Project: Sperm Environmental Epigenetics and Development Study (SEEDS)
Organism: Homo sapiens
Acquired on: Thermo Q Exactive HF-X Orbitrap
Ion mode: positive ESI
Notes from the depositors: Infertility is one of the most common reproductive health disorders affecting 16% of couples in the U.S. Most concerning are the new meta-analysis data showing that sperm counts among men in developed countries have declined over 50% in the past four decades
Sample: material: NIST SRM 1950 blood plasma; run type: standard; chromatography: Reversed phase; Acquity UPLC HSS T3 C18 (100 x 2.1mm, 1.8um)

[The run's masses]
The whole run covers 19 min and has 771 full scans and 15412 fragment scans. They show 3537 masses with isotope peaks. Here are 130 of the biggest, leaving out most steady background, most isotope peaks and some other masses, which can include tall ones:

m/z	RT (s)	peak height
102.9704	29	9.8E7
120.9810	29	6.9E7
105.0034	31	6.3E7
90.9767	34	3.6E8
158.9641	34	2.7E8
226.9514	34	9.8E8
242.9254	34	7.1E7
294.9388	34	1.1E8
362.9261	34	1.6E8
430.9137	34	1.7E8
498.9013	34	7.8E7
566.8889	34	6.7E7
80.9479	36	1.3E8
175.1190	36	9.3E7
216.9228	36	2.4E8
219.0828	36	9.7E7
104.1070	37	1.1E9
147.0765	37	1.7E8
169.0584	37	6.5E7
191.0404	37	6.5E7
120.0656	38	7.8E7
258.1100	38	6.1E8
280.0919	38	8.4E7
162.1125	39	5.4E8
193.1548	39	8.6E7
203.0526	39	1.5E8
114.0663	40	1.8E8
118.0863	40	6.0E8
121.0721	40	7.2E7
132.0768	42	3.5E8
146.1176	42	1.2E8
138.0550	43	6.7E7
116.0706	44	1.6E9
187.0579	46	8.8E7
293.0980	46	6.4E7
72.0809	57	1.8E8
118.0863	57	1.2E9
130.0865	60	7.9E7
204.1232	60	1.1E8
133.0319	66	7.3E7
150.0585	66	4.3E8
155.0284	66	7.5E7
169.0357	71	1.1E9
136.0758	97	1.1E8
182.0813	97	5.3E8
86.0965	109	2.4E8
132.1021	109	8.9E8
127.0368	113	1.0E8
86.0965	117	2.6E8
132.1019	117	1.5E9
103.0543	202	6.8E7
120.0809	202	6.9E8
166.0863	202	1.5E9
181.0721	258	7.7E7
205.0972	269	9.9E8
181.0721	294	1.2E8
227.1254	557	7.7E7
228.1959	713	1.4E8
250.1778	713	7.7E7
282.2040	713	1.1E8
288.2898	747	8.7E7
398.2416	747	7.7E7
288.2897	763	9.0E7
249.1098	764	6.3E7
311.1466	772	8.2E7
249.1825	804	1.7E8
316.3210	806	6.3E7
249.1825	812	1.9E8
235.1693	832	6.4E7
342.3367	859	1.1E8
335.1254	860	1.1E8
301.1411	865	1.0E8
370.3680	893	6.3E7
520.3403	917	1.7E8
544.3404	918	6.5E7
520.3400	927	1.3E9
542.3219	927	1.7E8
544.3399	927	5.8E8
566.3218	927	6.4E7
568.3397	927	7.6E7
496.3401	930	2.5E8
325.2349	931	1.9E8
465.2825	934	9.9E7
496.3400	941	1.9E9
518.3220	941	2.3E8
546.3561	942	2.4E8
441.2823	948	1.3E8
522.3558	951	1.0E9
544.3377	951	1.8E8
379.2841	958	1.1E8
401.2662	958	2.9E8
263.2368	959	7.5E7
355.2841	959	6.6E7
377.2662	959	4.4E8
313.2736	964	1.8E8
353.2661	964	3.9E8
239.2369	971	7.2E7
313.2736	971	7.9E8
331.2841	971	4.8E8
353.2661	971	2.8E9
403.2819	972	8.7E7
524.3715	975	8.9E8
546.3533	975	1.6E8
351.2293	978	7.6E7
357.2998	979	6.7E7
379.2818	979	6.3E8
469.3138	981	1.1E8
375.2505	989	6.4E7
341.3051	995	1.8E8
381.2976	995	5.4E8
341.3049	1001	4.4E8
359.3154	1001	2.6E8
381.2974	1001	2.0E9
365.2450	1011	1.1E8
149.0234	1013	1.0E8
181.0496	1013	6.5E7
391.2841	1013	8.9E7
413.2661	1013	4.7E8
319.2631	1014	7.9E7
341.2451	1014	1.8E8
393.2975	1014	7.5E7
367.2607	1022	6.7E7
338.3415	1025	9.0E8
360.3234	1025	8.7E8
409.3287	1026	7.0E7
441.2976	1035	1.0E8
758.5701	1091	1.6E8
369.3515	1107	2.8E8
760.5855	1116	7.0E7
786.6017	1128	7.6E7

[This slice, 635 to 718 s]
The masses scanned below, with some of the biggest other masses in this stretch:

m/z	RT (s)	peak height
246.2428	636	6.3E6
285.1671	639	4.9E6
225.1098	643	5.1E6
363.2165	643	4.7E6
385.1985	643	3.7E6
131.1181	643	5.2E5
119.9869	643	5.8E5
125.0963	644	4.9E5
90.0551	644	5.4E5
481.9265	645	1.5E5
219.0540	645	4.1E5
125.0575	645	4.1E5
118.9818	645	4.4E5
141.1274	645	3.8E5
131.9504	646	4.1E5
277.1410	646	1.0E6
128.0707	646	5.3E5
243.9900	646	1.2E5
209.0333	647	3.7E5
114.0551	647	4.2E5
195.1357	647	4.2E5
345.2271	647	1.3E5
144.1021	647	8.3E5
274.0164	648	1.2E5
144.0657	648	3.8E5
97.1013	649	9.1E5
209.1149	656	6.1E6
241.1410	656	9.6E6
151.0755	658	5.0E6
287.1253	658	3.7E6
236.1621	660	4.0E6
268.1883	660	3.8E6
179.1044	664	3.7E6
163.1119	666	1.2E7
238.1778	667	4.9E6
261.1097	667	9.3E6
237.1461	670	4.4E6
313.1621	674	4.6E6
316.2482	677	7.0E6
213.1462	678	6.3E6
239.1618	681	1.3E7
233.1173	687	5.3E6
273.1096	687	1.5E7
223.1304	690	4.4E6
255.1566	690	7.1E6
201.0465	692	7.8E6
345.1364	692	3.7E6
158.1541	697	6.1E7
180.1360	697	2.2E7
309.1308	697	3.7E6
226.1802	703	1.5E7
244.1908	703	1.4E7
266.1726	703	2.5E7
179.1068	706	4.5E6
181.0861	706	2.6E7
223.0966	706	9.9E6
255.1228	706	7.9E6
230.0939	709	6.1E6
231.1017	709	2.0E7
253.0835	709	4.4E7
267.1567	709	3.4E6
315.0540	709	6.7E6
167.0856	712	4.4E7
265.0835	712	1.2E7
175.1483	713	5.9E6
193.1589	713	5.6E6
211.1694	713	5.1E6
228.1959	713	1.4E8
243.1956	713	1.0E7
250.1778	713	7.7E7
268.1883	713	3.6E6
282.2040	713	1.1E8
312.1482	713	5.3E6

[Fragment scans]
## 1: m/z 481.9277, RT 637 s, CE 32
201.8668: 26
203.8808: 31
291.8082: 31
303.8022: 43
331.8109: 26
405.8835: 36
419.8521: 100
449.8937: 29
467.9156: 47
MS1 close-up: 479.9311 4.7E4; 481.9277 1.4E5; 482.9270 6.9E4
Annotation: Reads as inorganic or metal-containing ion. A better scan would help confirm this. Estimated probability 0.78.

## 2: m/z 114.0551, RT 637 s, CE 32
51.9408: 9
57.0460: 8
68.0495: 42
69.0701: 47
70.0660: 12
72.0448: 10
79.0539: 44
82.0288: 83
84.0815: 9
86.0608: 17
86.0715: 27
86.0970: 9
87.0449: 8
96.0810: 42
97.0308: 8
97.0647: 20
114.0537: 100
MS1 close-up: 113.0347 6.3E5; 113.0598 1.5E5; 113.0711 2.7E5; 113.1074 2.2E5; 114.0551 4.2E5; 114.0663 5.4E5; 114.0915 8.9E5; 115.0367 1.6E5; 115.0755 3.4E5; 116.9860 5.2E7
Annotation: Ion C5H8NO2+, likely [M+H]+ of C5H7NO2; structure open. The spectrum may be mixed.

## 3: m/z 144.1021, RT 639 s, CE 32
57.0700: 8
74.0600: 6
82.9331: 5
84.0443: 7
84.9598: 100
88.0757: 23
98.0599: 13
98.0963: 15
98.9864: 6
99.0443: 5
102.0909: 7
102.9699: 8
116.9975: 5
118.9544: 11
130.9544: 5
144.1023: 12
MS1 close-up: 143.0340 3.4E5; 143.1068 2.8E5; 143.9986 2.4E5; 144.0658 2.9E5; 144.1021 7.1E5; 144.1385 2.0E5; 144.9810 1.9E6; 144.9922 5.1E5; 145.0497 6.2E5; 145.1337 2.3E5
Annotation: Ion formula C7H14NO2+; adduct and structure open. The spectrum may be mixed.

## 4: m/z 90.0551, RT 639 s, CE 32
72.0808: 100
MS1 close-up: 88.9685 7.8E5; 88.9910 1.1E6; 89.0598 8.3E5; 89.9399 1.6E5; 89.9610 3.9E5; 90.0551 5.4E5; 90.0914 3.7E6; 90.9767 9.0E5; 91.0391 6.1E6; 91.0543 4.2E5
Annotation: Ion formula probably C3H8NO2+. Possibly formed in the source. Much of the strong signal is not assigned to this ion. The spectrum may be mixed.

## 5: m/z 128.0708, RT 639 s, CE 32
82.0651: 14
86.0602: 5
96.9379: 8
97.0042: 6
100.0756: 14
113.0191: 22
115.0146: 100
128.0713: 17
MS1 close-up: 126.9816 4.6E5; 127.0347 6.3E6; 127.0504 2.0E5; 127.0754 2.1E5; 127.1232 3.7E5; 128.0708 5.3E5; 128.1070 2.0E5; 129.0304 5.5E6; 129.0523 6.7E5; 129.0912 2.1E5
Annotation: Ion formula C6H10NO2+; adduct and structure open. A better scan would help confirm this. Much of the strong signal is not assigned to this ion. The spectrum may be mixed.

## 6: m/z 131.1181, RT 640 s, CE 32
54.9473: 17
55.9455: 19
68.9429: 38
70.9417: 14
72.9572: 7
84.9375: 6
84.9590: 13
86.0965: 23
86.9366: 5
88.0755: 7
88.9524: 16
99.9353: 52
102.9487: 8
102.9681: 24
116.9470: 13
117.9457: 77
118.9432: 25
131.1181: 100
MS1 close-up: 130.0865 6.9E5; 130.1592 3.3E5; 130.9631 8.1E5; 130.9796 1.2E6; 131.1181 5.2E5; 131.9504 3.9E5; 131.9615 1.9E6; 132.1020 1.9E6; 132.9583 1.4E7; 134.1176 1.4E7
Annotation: Reads as inorganic or metal-containing ion. Estimated probability 0.80. The spectrum may be mixed.

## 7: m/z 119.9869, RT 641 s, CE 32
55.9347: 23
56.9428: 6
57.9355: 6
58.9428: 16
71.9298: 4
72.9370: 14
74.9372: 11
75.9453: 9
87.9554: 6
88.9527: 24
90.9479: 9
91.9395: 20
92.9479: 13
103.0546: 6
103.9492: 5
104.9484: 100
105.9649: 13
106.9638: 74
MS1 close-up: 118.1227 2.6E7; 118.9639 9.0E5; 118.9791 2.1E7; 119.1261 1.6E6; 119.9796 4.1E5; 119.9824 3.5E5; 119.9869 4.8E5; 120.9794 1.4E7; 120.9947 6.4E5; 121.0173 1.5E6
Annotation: Reads as inorganic or metal-containing ion. Estimated probability 0.80. The spectrum may be mixed.

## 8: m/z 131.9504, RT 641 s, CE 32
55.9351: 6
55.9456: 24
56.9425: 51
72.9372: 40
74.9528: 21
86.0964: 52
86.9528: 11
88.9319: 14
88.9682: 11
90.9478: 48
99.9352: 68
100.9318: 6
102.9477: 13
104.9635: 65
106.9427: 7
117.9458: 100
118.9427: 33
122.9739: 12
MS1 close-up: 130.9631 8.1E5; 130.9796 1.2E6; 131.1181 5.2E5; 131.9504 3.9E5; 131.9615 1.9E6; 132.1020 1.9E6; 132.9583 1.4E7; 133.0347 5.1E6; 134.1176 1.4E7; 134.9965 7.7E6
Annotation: Reads as inorganic or metal-containing ion. Estimated probability 0.80. The spectrum may be mixed.

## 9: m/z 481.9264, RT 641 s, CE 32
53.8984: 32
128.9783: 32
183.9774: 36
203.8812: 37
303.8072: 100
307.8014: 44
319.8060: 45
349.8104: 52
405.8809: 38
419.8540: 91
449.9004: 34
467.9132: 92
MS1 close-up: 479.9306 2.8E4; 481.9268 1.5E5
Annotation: Reads as inorganic or metal-containing ion. Estimated probability 0.80.

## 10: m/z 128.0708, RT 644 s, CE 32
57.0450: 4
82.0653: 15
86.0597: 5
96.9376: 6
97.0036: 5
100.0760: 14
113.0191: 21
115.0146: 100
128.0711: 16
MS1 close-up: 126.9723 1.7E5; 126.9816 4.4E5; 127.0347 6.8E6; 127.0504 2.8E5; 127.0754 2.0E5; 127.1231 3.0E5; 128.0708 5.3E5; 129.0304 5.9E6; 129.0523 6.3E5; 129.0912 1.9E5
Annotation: Ion formula C6H10NO2+; adduct and structure open. A better scan would help confirm this. Much of the strong signal is not assigned to this ion. The spectrum may be mixed.

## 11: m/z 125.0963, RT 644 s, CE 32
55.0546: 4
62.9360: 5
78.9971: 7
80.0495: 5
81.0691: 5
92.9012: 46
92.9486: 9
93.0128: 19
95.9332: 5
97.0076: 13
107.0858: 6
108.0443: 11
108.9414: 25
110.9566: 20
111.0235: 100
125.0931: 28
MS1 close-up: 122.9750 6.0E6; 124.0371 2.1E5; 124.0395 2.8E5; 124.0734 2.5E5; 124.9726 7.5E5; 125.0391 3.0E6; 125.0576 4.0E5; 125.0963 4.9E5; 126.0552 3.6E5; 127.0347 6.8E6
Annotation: Ion formula probably C8H13O+. Possibly formed in the source. Much of the strong signal is not assigned to this ion. The spectrum may be mixed.

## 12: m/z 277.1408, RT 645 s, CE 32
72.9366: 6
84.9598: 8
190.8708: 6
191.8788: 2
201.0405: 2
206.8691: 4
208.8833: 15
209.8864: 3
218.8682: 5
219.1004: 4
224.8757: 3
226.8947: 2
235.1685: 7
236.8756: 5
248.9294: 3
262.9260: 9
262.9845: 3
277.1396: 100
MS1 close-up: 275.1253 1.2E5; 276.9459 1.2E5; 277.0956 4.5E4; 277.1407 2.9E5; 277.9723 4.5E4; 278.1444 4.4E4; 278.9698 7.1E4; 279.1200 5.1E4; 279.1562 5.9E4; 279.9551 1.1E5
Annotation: Reads as inorganic or metal-containing ion. Estimated probability 0.80.

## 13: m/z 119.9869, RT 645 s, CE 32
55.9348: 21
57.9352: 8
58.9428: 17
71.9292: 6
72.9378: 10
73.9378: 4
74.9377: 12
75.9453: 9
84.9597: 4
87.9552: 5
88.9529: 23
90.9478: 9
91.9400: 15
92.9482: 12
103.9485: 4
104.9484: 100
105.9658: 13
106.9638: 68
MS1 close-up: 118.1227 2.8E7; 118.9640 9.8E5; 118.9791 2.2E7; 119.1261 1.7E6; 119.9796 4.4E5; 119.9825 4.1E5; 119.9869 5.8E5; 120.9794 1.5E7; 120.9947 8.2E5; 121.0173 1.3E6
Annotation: Reads as inorganic or metal-containing ion. Estimated probability 0.80. The spectrum may be mixed.

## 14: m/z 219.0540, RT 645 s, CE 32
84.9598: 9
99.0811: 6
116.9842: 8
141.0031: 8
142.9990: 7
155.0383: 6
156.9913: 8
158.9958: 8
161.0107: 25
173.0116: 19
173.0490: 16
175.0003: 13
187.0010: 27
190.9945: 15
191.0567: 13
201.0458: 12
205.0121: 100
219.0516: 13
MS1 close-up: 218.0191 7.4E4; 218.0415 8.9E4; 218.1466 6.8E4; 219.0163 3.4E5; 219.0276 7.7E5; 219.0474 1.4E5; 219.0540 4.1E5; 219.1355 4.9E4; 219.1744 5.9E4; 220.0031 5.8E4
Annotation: Not annotated. The spectrum may be mixed.

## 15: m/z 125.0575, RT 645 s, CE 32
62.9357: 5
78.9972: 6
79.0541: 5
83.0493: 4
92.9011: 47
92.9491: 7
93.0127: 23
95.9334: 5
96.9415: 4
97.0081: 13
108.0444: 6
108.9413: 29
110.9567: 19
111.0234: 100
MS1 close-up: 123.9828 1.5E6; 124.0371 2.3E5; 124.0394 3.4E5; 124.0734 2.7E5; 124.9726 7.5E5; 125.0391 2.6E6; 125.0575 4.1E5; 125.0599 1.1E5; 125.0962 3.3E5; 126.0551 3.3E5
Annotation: No confident match or formula. The spectrum may be mixed.

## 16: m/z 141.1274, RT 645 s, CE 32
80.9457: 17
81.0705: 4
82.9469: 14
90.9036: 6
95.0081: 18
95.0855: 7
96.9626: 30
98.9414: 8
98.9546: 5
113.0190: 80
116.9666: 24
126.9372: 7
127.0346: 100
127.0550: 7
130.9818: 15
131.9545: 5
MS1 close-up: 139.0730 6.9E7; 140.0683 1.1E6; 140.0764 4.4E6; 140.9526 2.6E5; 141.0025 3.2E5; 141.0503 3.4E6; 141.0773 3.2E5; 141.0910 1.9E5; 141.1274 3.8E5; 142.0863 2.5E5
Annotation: Ion formula probably C9H17O+. Much of the strong signal is not assigned to this ion. The spectrum may be mixed.

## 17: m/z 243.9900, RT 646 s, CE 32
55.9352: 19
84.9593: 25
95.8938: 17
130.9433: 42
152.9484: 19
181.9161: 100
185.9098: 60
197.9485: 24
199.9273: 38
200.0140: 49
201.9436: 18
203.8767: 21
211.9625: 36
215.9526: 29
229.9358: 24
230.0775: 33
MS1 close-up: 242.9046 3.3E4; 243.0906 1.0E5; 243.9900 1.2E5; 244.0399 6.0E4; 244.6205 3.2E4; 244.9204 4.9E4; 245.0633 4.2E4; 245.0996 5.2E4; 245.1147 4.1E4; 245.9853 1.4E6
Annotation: Reads as inorganic or metal-containing ion. Estimated probability 0.80.

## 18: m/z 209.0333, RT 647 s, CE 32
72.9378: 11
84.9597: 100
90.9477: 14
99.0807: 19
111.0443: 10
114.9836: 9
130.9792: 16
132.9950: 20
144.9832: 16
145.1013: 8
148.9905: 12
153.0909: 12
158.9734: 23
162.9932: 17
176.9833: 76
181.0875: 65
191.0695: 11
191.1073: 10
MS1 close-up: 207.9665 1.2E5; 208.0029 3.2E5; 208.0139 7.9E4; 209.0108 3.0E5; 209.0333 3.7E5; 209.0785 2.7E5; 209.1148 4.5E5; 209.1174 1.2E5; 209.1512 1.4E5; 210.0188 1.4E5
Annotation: Reads as inorganic or metal-containing ion. Estimated probability 0.80. The spectrum may be mixed.

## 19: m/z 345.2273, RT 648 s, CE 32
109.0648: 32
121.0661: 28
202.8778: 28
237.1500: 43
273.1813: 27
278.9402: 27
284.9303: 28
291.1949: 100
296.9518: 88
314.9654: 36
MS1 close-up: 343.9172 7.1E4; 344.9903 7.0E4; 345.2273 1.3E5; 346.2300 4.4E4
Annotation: Ion formula probably C18H33O6+. This ion alone may not settle the call. Much of the strong signal is not assigned to this ion.

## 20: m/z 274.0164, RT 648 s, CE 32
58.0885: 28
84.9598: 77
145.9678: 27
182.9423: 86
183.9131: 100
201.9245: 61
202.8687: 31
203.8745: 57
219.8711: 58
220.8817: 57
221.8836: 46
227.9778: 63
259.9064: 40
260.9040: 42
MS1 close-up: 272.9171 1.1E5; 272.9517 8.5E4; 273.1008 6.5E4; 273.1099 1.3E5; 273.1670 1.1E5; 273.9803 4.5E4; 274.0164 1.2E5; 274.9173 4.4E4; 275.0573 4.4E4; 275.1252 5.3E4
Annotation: Reads as inorganic or metal-containing ion. Estimated probability 0.80.

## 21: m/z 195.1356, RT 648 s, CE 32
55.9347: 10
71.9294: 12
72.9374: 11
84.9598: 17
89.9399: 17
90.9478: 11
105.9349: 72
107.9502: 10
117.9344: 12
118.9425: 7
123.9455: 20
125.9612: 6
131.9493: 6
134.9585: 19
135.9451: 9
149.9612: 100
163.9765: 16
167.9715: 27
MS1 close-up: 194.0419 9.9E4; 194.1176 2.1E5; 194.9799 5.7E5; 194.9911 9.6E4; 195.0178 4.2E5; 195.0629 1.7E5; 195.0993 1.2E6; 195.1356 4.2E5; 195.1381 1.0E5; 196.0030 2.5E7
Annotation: Reads as inorganic or metal-containing ion. Estimated probability 0.80. The spectrum may be mixed.

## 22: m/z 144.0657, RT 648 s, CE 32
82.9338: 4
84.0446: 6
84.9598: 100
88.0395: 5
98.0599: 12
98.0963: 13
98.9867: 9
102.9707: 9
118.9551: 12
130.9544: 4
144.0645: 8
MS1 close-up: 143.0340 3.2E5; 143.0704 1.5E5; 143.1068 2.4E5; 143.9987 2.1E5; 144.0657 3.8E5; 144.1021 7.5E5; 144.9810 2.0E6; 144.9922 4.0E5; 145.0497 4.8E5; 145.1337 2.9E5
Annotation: Ion formula probably C6H10NO3+. The call may need more than this one scan. Much of the strong signal is not assigned to this ion. The spectrum may be mixed.

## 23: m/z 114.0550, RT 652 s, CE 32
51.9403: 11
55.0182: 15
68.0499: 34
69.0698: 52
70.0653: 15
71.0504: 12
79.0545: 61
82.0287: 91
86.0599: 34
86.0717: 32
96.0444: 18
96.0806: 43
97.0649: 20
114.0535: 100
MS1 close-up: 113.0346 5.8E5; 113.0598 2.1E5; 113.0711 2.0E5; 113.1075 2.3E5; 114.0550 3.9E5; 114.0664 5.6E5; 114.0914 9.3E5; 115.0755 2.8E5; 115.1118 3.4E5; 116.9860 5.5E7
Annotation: Ion C5H8NO2+, likely [M+H]+ of C5H7NO2; structure open. The spectrum may be mixed.

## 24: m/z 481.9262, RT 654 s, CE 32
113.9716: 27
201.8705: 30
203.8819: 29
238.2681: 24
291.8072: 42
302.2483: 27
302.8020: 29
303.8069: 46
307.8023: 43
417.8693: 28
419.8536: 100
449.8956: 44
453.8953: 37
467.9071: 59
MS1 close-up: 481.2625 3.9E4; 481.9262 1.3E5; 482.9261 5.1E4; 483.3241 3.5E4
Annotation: Reads as inorganic or metal-containing ion. Estimated probability 0.80.

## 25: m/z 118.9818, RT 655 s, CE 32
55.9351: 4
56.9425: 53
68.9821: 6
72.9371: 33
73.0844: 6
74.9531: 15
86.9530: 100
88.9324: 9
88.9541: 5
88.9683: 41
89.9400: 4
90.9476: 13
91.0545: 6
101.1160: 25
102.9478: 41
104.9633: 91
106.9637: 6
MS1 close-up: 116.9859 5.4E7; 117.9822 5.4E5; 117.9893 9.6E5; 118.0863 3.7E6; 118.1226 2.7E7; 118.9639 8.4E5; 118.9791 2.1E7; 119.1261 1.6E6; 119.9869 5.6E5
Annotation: Reads as inorganic or metal-containing ion. Estimated probability 0.80.

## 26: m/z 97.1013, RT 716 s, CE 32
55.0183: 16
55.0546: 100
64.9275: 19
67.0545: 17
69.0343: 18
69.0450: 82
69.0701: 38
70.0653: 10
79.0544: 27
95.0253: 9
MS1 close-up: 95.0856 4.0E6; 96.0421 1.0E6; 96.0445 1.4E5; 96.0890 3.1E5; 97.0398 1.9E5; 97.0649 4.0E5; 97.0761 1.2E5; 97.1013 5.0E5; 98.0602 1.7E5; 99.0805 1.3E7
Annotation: Ion formula C7H13+; adduct and structure open. Possibly formed in the source. The spectrum may be mixed.

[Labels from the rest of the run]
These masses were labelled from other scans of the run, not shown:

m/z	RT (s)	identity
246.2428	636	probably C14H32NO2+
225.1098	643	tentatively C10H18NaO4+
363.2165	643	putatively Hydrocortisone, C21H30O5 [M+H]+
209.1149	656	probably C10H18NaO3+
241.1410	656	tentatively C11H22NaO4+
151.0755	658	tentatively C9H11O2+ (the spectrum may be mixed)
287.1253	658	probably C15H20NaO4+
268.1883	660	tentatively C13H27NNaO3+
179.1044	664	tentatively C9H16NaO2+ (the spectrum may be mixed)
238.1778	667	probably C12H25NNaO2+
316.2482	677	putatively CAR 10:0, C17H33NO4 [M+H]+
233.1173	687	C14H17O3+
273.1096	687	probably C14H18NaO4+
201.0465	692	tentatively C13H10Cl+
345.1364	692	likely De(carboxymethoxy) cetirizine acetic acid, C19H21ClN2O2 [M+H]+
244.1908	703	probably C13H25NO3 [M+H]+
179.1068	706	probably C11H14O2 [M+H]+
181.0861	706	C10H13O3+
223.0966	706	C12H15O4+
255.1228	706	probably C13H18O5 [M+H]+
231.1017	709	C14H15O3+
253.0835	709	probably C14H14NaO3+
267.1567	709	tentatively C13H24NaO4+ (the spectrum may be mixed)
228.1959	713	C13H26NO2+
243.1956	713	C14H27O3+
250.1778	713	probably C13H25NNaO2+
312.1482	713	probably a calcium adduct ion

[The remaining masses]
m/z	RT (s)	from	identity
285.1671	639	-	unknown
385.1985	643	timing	probably [M+Na]+ of the molecule that gives 363.2165 (putatively Hydrocortisone)
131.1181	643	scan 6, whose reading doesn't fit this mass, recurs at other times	unknown (perhaps background, or a peak's tail)
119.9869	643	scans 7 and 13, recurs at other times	probably an inorganic or metal-containing ion (perhaps background, or a peak's tail)
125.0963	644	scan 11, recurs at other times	tentatively C8H13O+ (the spectrum may be mixed) (perhaps background, or a peak's tail)
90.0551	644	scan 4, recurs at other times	tentatively C3H8NO2+ (the spectrum may be mixed) (perhaps background, or a peak's tail)
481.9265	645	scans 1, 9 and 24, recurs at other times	probably an inorganic or metal-containing ion (perhaps background, or a peak's tail)
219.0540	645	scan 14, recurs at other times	unknown (perhaps background, or a peak's tail)
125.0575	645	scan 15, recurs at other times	unknown (perhaps background, or a peak's tail)
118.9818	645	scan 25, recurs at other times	probably an inorganic or metal-containing ion (perhaps background, or a peak's tail)
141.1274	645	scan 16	tentatively C9H17O+ (the spectrum may be mixed)
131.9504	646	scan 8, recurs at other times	probably an inorganic or metal-containing ion (perhaps background, or a peak's tail)
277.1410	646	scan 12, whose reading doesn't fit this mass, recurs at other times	unknown (perhaps background, or a peak's tail)
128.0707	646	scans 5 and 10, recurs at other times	probably C6H10NO2+ (the spectrum may be mixed) (perhaps background, or a peak's tail)
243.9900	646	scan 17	probably an inorganic or metal-containing ion
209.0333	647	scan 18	probably an inorganic or metal-containing ion
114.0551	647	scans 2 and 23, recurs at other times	probably C5H7NO2 [M+H]+ (the spectrum may be mixed) (perhaps background, or a peak's tail)
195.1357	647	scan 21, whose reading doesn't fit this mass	unknown
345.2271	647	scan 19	tentatively C18H33O6+ (the spectrum may be mixed)
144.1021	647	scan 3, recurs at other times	probably C7H14NO2+ (the spectrum may be mixed) (perhaps background, or a peak's tail)
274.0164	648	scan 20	probably an inorganic or metal-containing ion
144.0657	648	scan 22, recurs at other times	tentatively C6H10NO3+ (the spectrum may be mixed) (perhaps background, or a peak's tail)
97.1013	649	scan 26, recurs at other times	probably C7H13+ (the spectrum may be mixed) (perhaps background, or a peak's tail)
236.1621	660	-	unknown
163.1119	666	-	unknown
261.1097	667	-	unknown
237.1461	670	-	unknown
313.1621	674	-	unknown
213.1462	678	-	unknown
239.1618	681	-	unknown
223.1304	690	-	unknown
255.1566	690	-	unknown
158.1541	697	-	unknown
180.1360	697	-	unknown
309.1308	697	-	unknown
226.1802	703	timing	probably [M+H-H2O]+ of the molecule that gives 244.1908 (C13H25NO3)
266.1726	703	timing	probably [M+Na]+ of the molecule that gives 244.1908 (C13H25NO3)
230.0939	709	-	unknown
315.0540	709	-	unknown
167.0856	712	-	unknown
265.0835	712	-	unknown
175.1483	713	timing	probably [M+H-2H2O]+ of the molecule that gives 228.1959 (C13H22O2)
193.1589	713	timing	probably [M+H-H2O]+ of the molecule that gives 228.1959 (C13H22O2)
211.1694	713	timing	probably [M+H]+ of the molecule that gives 228.1959 (C13H22O2)
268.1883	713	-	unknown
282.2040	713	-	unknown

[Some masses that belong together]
- At 643 s, 2 masses probably come from one molecule, putatively Hydrocortisone (C21H30O5): 363.2165 [M+H]+ and 385.1985 [M+Na]+.
- At 703 s, 3 masses probably come from one molecule, C13H25NO3: 244.1908 [M+H]+, 266.1726 [M+Na]+ and 226.1802 [M+H-H2O]+.
- At 713 s, 4 masses probably come from one molecule, C13H22O2: 228.1959 [M+NH4]+, 211.1694 [M+H]+, 193.1589 [M+H-H2O]+ and 175.1483 [M+H-2H2O]+.